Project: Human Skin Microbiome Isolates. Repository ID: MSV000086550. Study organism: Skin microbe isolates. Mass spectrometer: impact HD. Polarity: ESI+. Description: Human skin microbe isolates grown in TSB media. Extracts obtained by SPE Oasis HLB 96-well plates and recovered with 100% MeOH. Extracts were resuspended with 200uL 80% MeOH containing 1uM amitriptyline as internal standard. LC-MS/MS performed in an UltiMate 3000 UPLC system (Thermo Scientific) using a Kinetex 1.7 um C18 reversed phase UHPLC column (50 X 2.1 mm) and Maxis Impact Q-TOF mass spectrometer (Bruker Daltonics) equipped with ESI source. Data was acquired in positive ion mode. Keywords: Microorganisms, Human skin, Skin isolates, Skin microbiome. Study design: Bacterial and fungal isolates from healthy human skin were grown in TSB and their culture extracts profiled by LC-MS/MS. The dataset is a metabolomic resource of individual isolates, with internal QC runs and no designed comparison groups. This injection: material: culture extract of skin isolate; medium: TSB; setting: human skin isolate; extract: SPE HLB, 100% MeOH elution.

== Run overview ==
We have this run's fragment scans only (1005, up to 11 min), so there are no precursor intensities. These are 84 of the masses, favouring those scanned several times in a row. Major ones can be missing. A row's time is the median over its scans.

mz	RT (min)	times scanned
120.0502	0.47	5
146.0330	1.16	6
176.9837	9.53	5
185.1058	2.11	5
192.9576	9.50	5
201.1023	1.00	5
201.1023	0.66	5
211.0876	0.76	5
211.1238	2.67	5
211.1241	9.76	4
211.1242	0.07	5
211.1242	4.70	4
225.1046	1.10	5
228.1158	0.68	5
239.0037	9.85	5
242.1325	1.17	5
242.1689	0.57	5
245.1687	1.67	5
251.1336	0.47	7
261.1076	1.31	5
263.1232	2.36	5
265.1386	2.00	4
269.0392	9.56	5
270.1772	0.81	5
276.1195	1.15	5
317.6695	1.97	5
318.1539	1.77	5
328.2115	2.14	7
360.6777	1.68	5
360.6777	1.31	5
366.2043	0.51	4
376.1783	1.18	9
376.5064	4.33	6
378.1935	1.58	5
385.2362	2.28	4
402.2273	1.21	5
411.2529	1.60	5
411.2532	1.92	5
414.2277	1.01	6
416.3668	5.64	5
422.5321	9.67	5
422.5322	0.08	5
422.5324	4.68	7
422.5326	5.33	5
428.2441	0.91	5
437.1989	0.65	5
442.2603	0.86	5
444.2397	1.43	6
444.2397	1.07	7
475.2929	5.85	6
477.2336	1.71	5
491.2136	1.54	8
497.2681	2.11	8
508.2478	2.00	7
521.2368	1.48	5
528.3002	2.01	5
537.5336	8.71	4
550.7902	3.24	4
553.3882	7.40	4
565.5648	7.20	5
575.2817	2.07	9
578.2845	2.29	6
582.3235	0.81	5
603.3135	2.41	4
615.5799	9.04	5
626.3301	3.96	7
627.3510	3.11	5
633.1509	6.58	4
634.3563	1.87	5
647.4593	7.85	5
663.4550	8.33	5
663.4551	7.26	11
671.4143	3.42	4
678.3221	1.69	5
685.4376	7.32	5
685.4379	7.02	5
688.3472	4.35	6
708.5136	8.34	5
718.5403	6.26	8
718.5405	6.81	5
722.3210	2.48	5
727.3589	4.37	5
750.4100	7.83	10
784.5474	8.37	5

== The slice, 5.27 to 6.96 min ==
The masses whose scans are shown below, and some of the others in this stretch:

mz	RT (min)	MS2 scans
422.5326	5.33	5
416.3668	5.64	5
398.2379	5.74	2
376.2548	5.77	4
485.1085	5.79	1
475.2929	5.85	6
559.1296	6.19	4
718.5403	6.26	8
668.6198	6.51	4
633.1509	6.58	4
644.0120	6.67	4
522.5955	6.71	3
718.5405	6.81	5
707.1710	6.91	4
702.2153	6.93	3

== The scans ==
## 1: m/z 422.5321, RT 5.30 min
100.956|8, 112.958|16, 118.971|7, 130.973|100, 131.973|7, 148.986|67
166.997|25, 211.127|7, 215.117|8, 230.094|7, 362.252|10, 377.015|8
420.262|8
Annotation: Reads as inorganic or metal-containing ion. (p = 0.80)

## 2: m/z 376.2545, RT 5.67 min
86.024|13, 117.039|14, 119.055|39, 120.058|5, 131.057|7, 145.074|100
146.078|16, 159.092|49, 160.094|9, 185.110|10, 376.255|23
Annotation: By mass alone: 159.092 C10H11N2+, 86.024 C3H4NO2+. Possible markers: 159.092 (tryptophan immonium).

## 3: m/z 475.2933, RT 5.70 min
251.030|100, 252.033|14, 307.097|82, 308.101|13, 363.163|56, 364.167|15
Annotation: Ion formula probably C26H35N8O+. This ion alone may not settle the call. Much of the strong signal is not assigned to this ion.

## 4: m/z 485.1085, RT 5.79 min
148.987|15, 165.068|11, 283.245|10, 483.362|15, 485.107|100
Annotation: Reads as siloxane background ion. A better scan would help confirm this. (p = 0.93)

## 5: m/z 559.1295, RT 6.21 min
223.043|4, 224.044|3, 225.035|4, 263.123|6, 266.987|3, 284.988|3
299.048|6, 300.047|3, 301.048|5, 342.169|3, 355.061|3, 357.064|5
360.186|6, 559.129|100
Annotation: Ion formula probably C26H25ClN6NaO3S+. A better scan would help confirm this. (p = 0.69).
Peak assignments:
  m/z 224.044 C10H7N3NaO2+
  m/z 300.047 C19H10NOS+
  m/z 342.169 C19H21N5Na+
  m/z 559.129 precursor
Candidates for C26H25ClN6O3S [M+Na]+, with the chance of each:
  N#CCCN(C1CCCC1)S(=O)(=O)c1ccc(Nc2ncc3c(n2)-c2ccc(Cl)cc2NC(=O)C3)cc1: 0.08
  [C-]#[N+]CCN(C1CCCC1)S(=O)(=O)c1ccc(Nc2ncc3c(n2)-c2ccc(Cl)cc2NC(=O)C3)cc1: 0.03
  something else: 0.89

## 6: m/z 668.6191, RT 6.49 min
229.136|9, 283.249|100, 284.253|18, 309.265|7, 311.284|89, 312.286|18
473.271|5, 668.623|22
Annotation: Ion formula probably C41H82NO5+. A better scan would help confirm this.

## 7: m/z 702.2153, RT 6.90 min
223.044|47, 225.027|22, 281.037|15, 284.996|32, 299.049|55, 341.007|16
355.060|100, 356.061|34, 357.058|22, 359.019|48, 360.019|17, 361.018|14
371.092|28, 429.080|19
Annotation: Tentative formulas, best first: C30H35F3N3O13+ 0.87; C32H36N3O15+ 0.13. The first would be C30H34F3N3O13 as [M+H]+. Assuming C30H35F3N3O13+: fragment formulas: 284.996 C7H4F3N2O7+, 225.027 C10H4F3N2O+, 223.044 C7H11O8+.

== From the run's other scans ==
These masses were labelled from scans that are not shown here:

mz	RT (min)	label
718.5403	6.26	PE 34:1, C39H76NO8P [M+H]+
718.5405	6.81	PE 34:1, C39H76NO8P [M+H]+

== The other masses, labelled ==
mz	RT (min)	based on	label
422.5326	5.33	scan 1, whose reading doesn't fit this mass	unlabelled
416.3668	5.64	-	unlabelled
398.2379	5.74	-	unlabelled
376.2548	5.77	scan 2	unlabelled
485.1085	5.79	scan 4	probably a siloxane background ion
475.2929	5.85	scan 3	tentatively C26H35N8O+ (the spectrum may be mixed)
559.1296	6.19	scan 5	tentatively C26H25ClN6NaO3S+
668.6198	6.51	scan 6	tentatively C41H82NO5+
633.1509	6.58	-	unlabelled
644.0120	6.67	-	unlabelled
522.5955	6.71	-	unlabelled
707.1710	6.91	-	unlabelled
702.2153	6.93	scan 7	unlabelled